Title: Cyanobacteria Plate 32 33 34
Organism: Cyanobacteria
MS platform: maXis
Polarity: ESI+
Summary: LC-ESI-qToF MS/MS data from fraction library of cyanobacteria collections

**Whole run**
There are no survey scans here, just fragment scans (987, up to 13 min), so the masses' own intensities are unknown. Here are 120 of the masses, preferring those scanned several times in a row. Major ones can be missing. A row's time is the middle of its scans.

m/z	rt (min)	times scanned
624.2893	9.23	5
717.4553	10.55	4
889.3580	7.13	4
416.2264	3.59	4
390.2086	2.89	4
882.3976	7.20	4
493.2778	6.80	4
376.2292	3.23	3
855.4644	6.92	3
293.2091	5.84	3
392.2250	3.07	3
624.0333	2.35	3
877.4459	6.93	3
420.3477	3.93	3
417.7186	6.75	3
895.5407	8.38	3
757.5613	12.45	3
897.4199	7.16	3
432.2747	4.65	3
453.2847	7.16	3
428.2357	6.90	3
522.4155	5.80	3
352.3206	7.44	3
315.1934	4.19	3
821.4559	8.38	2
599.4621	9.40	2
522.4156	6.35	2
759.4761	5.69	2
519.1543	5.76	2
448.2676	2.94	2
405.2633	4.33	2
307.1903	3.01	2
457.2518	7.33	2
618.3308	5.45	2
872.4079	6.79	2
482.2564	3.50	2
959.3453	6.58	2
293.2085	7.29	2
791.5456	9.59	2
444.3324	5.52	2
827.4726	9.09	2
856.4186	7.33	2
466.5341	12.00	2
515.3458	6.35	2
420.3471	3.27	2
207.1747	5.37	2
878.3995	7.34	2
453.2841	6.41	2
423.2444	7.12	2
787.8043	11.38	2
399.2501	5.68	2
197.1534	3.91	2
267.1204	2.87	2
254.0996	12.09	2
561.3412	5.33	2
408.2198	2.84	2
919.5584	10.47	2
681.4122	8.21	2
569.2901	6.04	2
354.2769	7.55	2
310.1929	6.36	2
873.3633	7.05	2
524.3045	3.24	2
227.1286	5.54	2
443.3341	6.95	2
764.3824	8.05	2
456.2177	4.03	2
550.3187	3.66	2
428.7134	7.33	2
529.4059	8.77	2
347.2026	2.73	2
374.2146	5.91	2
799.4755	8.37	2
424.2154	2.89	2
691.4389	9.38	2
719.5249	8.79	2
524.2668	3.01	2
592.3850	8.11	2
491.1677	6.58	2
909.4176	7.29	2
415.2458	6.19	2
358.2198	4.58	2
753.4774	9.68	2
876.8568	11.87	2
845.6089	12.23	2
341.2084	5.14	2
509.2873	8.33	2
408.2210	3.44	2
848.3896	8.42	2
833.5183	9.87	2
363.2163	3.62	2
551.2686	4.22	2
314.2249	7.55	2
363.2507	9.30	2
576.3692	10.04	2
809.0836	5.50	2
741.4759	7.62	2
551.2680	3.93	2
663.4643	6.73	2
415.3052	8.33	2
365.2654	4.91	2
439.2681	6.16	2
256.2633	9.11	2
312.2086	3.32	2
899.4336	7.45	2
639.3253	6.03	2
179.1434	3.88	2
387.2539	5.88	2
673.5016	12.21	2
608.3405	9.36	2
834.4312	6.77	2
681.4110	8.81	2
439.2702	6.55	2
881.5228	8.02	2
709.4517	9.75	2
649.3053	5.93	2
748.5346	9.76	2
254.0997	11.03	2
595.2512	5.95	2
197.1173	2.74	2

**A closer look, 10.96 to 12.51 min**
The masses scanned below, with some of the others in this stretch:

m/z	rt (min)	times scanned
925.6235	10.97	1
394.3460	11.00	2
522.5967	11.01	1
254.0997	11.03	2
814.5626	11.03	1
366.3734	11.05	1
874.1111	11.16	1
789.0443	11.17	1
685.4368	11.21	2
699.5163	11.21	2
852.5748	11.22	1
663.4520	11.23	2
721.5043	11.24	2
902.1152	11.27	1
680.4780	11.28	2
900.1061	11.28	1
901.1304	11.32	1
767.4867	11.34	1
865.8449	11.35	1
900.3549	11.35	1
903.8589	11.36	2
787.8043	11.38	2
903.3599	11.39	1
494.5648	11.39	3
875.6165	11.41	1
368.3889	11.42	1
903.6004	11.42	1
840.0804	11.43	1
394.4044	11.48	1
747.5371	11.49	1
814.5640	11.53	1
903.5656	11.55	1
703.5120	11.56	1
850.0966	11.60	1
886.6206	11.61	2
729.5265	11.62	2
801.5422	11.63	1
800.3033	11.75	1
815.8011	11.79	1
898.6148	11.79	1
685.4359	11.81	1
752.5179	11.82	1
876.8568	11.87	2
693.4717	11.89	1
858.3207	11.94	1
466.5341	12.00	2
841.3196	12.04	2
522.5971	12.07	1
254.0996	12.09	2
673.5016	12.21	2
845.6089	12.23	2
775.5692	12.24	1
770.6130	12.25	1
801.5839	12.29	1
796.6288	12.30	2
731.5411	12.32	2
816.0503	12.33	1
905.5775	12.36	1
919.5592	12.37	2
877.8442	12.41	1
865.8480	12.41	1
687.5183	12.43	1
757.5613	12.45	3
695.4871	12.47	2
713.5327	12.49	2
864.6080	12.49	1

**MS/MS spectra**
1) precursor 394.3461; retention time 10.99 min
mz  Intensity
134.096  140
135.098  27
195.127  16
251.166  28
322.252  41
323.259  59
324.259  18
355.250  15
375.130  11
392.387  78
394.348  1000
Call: [M+H]+ of C28H43N; best candidate, uncertain: DODPA, CC(C)(C)CC(C)(C)c1ccc(Nc2ccc(C(C)(C)CC(C)(C)C)cc2)cc1.
Structure candidates for C28H43N [M+H]+, most likely first: 0.67 DODPA, CC(C)(C)CC(C)(C)c1ccc(Nc2ccc(C(C)(C)CC(C)(C)C)cc2)cc1; 0.12 CCCCCC(C)(C)c1ccc(Nc2ccc(C(C)(C)CCCCC)cc2)cc1; 0.04 CCC(C)(C)C(C)(C)c1ccc(Nc2ccc(C(C)(C)C(C)(C)CC)cc2)cc1; 0.17 other
Peaks: m/z 394.348 C28H44N+ precursor; m/z 323.259 C23H33N+•; m/z 322.252 C23H32N+; m/z 134.096 C9H12N+

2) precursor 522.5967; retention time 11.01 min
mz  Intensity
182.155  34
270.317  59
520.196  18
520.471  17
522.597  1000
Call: Ion formula C36H76N+; adduct and structure open.

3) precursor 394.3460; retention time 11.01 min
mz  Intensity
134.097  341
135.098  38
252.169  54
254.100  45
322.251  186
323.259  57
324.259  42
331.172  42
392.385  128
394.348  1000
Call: [M+H]+ of C28H43N, probably DODPA, CC(C)(C)CC(C)(C)c1ccc(Nc2ccc(C(C)(C)CC(C)(C)C)cc2)cc1. Likely class: Benzene and substituted derivatives. A better scan would help confirm this.
Structure candidates for C28H43N [M+H]+, most likely first: 0.76 DODPA, CC(C)(C)CC(C)(C)c1ccc(Nc2ccc(C(C)(C)CC(C)(C)C)cc2)cc1; 0.07 CCC(C)CC(C)(C)c1ccc(Nc2ccc(C(C)(C)CC(C)(C)C)cc2)cc1; 0.17 other
Peaks: m/z 394.348 C28H44N+ precursor; m/z 323.259 C23H33N+•; m/z 322.251 C23H32N+; m/z 134.097 C9H12N+

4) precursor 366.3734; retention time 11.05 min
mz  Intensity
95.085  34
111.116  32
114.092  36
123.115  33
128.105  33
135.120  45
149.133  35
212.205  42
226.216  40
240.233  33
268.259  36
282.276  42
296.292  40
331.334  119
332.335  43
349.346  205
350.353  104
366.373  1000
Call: Likely formula C24H47NO ([M+H]+, ion C24H48NO+).
Peaks: m/z 366.373 C24H48NO+ precursor; m/z 349.346 C24H45O+; m/z 331.334 C24H43+; m/z 240.233 C15H30NO+; m/z 226.216 C14H28NO+; m/z 149.133 C11H17+; m/z 114.092 C6H12NO+; m/z 111.116 C8H15+; m/z 95.085 C7H11+

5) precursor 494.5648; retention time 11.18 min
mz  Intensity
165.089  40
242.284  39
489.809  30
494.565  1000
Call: Ion formula probably C34H72N+.

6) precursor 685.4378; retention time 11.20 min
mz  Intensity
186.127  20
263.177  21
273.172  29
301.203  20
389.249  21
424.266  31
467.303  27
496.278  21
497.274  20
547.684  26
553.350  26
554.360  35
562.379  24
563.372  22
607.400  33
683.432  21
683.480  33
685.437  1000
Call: Ion formula probably C42H63NaO4P+. Another ion of the same compound would help confirm this.

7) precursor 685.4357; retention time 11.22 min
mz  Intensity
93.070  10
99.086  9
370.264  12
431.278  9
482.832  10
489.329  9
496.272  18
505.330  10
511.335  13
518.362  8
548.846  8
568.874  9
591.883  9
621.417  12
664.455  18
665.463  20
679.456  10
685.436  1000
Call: Ion formula probably C42H63NaO4P+. Another ion of the same compound would help confirm this.

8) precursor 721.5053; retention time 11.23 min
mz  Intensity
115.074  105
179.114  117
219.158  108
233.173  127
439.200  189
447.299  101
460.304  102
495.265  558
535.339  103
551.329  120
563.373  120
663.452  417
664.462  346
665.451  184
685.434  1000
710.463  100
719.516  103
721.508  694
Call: Ion formula probably C44H70N2O4P+. Another ion of the same compound would help confirm this.

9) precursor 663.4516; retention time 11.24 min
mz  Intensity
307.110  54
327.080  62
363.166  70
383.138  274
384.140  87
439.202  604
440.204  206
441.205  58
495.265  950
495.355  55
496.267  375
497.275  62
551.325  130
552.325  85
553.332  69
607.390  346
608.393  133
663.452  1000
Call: [M+H]+ of Tris(2,4-di-tert-butylphenyl)phosphate (C42H63O4P); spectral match. CC(C)(C)c1ccc(OP(=O)(Oc2ccc(C(C)(C)C)cc2C(C)(C)C)Oc2ccc(C(C)(C)C)cc2C(C)(C)C)c(C(C)(C)C)c1.
Peaks: m/z 663.452 C42H64O4P+ precursor; m/z 607.390 C38H56O4P+; m/z 551.325 C34H48O4P+; m/z 495.265 C30H40O4P+; m/z 439.202 C26H32O4P+; m/z 383.138 C22H24O4P+

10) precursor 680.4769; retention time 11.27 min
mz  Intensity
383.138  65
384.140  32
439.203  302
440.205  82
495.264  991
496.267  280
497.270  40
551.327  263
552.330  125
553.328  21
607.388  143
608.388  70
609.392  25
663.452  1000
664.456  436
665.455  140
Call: Comes out with scan 9, and together they fit one molecule, C42H63O4P, as [M+H]+ there and [M+NH4]+ here. [M+NH4]+ of C42H63O4P, probably Tris(2,4-di-tert-butylphenyl)phosphate, CC(C)(C)c1ccc(OP(=O)(Oc2ccc(C(C)(C)C)cc2C(C)(C)C)Oc2ccc(C(C)(C)C)cc2C(C)(C)C)c(C(C)(C)C)c1.
Structure candidates for C42H63O4P [M+NH4]+, most likely first: 0.84 Tris(2,4-di-tert-butylphenyl)phosphate, CC(C)(C)c1ccc(OP(=O)(Oc2ccc(C(C)(C)C)cc2C(C)(C)C)Oc2ccc(C(C)(C)C)cc2C(C)(C)C)c(C(C)(C)C)c1; 0.16 other
Peaks: m/z 663.452 C42H64O4P+; m/z 607.388 C38H56O4P+; m/z 551.327 C34H48O4P+; m/z 495.264 C30H40O4P+; m/z 439.203 C26H32O4P+; m/z 383.138 C22H24O4P+

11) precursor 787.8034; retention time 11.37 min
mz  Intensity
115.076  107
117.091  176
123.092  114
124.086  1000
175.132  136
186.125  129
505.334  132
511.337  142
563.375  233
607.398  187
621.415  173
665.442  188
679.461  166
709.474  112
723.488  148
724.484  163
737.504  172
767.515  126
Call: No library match. Formula: undetermined. By mass alone: 124.086 C6H10N3+, 123.092 C7H11N2+, 115.076 C6H11O2+.

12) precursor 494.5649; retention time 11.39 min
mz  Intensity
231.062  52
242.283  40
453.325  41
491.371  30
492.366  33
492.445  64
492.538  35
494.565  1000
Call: Ion formula probably C34H72N+. A better scan would help confirm this.

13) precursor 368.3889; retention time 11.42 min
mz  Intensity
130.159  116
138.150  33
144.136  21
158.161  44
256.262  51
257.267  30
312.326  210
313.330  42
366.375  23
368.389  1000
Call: Likely formula C24H49NO ([M+H]+, ion C24H50NO+).
Structure candidates for C24H49NO [M+H]+, most likely first: 0.29 N,N-dibutylhexadecanamide, CCCCCCCCCCCCCCCC(=O)N(CCCC)CCCC; 0.10 CCCCCCCCCCCCCCCC(=O)N(CC(C)C)CC(C)C (in silico); 0.61 other
Peaks: m/z 368.389 C24H50NO+ precursor; m/z 312.326 C20H42NO+; m/z 256.262 C16H34NO+; m/z 130.159 C8H20N+

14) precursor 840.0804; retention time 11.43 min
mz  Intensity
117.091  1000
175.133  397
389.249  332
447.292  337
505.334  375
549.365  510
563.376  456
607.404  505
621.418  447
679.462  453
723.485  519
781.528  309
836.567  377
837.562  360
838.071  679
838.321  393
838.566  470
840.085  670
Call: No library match. Formula: undetermined.

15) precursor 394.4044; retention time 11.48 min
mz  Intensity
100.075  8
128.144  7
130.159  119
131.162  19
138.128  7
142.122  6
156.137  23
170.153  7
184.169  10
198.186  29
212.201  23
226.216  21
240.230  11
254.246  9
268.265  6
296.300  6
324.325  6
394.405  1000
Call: Likely formula C26H51NO ([M+H]+, ion C26H52NO+). Likely class: Fatty Acyls.
Structure candidates for C26H51NO [M+H]+, most likely first: 0.47 N-octyloctadec-9-enamide, CCCCCCCCC=CCCCCCCCC(=O)NCCCCCCCC; 0.14 N,N-dibutyloctadec-9-enamide, CCCCCCCCC=CCCCCCCCC(=O)N(CCCC)CCCC; 0.39 other
Peaks: m/z 394.405 C26H52NO+ precursor; m/z 324.325 C21H42NO+; m/z 226.216 C14H28NO+; m/z 212.201 C13H26NO+; m/z 198.186 C12H24NO+; m/z 184.169 C11H22NO+; m/z 170.153 C10H20NO+; m/z 156.137 C9H18NO+; m/z 142.122 C8H16NO+; m/z 138.128 C9H16N+; m/z 130.159 C8H20N+; m/z 128.144 C8H18N+; m/z 100.075 C5H10NO+

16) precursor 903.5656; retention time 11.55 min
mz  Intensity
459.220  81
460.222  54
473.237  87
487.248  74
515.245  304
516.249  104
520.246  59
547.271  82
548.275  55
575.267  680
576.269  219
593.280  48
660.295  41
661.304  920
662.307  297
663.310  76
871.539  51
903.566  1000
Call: Ion formula probably C55H75N4O7+. A better scan would help confirm this.
Peaks: m/z 903.566 C55H75N4O7+ precursor; m/z 871.539 C54H71N4O6+; m/z 661.304 C39H41N4O6+; m/z 660.295 C41H42NO7+; m/z 575.267 C35H35N4O4+; m/z 548.275 C31H38N3O6+; m/z 460.222 C27H30N3O4+; m/z 459.220 C30H27N4O+

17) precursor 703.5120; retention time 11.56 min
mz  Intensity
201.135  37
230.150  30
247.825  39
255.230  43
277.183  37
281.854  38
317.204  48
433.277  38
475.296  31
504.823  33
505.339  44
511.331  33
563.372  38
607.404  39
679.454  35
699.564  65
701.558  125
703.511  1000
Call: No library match. Formula: undetermined.

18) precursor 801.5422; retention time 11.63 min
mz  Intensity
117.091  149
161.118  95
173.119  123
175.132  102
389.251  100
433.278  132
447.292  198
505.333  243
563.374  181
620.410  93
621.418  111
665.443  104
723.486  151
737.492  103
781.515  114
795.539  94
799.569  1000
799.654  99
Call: Ion formula probably C47H78O8P+. A better scan would help confirm this.

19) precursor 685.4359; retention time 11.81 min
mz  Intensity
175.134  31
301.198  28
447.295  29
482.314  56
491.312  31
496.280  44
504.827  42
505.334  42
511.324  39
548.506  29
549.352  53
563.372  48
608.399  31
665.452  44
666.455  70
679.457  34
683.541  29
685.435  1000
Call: Ion formula probably C42H63NaO4P+. Another ion of the same compound would help confirm this.

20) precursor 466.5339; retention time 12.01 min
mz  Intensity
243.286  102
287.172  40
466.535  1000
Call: Ion formula probably C32H68N+. A better scan would help confirm this.

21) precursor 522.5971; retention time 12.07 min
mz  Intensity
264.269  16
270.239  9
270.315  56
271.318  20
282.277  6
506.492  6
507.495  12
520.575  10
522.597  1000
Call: Ion formula C36H76N+; adduct and structure open.

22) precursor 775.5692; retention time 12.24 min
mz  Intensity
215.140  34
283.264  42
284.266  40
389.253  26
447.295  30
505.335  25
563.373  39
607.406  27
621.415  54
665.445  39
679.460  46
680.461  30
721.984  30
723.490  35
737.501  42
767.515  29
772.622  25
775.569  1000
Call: Ion formula probably C44H80NaO9+. Another ion of the same compound would help confirm this.

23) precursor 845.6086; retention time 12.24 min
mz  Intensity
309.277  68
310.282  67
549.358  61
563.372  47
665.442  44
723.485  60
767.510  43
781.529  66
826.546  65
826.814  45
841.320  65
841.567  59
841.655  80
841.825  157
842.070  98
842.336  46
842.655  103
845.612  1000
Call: Ion formula probably C48H86NaO10+. Another ion of the same compound would help confirm this.

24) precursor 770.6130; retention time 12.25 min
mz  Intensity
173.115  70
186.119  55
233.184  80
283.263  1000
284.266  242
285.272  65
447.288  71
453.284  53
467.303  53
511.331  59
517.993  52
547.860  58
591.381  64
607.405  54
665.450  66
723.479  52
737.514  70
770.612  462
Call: Ion formula probably C44H84NO9+.
Peaks: m/z 770.612 C44H84NO9+ precursor; m/z 283.263 C18H35O2+

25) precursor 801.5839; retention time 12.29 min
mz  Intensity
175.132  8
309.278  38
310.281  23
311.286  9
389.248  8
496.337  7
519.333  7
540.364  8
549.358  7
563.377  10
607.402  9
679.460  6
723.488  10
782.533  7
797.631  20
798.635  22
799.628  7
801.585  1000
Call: Ion formula probably C46H82NaO9+. Another ion of the same compound would help confirm this.

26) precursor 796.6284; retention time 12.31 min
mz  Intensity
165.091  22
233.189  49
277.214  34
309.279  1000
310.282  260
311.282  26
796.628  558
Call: Likely formula C46H82O9 ([M+NH4]+, ion C46H86NO9+).
Structure candidates for C46H82O9 [M+NH4]+, most likely first: 0.22 CCCCCCCCC=CCCCCCCCC(=O)OCCOCCOCCOCCOCCOCCOCCOc1ccc(CCCCCCCC)cc1 (in silico); 0.78 other
Peaks: m/z 796.628 C46H86NO9+ precursor; m/z 309.279 C20H37O2+; m/z 233.189 C16H25O+

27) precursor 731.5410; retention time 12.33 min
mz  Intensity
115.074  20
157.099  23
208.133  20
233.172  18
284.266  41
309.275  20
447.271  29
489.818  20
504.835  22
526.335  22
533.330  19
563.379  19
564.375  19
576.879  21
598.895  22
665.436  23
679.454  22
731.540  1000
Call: Ion formula probably C42H76NaO8+. A better scan would help confirm this.

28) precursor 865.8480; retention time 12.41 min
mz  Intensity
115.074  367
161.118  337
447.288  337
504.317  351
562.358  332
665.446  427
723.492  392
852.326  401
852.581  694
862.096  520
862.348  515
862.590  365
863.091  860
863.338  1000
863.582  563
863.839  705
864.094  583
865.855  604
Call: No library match. Formula: undetermined. By mass alone: 161.118 C8H17O3+.

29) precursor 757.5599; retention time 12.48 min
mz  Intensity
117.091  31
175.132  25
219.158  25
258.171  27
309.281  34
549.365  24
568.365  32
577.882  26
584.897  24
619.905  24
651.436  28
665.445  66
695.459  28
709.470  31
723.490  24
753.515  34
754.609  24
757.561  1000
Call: Ion formula probably C44H78NaO8+. Another ion of the same compound would help confirm this.

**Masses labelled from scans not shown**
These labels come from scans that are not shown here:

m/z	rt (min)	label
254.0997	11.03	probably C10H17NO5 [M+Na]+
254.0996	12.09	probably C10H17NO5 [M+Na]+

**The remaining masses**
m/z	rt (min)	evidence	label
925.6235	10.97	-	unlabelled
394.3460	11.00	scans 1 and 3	likely DODPA, C28H43N [M+H]+, usually a lab contaminant
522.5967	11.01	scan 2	probably C36H76N+
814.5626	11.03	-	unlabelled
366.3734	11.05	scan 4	probably C24H47NO [M+H]+
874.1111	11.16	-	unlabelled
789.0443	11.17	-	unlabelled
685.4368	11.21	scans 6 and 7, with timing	probably [M+Na]+ of the molecule that gives 663.4520 (putatively Tris(2,4-di-tert-butylphenyl)phosphate), usually a lab contaminant
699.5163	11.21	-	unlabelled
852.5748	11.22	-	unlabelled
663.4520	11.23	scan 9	putatively Tris(2,4-di-tert-butylphenyl)phosphate, C42H63O4P [M+H]+, usually a lab contaminant
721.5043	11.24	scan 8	tentatively C44H70N2O4P+
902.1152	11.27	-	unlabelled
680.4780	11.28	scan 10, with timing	probably [M+NH4]+ of the molecule that gives 663.4520 (putatively Tris(2,4-di-tert-butylphenyl)phosphate), usually a lab contaminant
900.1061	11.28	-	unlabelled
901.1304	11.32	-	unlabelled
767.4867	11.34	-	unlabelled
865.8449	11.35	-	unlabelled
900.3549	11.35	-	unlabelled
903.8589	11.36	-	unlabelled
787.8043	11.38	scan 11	unlabelled
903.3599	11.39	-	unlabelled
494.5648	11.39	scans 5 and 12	tentatively C34H72N+
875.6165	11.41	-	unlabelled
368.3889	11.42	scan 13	probably C24H49NO [M+H]+
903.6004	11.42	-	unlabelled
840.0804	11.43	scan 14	unlabelled
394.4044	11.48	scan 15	probably C26H51NO [M+H]+
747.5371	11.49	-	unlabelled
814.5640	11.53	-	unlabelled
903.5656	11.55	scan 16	tentatively C55H75N4O7+
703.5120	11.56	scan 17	unlabelled
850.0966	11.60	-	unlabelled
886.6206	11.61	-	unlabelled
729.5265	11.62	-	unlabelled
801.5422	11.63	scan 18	tentatively C47H78O8P+
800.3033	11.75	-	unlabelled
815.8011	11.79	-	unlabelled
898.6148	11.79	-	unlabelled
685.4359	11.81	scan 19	tentatively C42H63NaO4P+
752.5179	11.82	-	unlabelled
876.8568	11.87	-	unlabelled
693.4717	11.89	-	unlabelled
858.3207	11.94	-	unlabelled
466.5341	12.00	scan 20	tentatively C32H68N+
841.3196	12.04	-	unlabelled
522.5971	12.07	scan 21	probably C36H76N+
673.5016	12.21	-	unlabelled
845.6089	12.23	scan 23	tentatively C48H86NaO10+
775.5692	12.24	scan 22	tentatively C44H80NaO9+
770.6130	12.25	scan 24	tentatively C44H84NO9+
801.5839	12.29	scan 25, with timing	probably [M+Na]+ of the molecule that gives 796.6288 (C46H82O9)
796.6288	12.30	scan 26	probably C46H82O9 [M+NH4]+
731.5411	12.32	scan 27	tentatively C42H76NaO8+
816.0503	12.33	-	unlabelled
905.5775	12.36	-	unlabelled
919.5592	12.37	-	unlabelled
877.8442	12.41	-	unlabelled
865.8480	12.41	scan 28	unlabelled
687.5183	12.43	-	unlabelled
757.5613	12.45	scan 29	tentatively C44H78NaO8+
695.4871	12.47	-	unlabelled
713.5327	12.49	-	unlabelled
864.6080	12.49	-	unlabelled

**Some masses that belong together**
- At 11.23 min, 3 masses probably come from one molecule, putatively Tris(2,4-di-tert-butylphenyl)phosphate (C42H63O4P), usually a lab contaminant: 663.4520 [M+H]+, 685.4368 [M+Na]+ and 680.4780 [M+NH4]+.
- At 12.30 min, 2 masses probably come from one molecule, C46H82O9: 796.6288 [M+NH4]+ and 801.5839 [M+Na]+.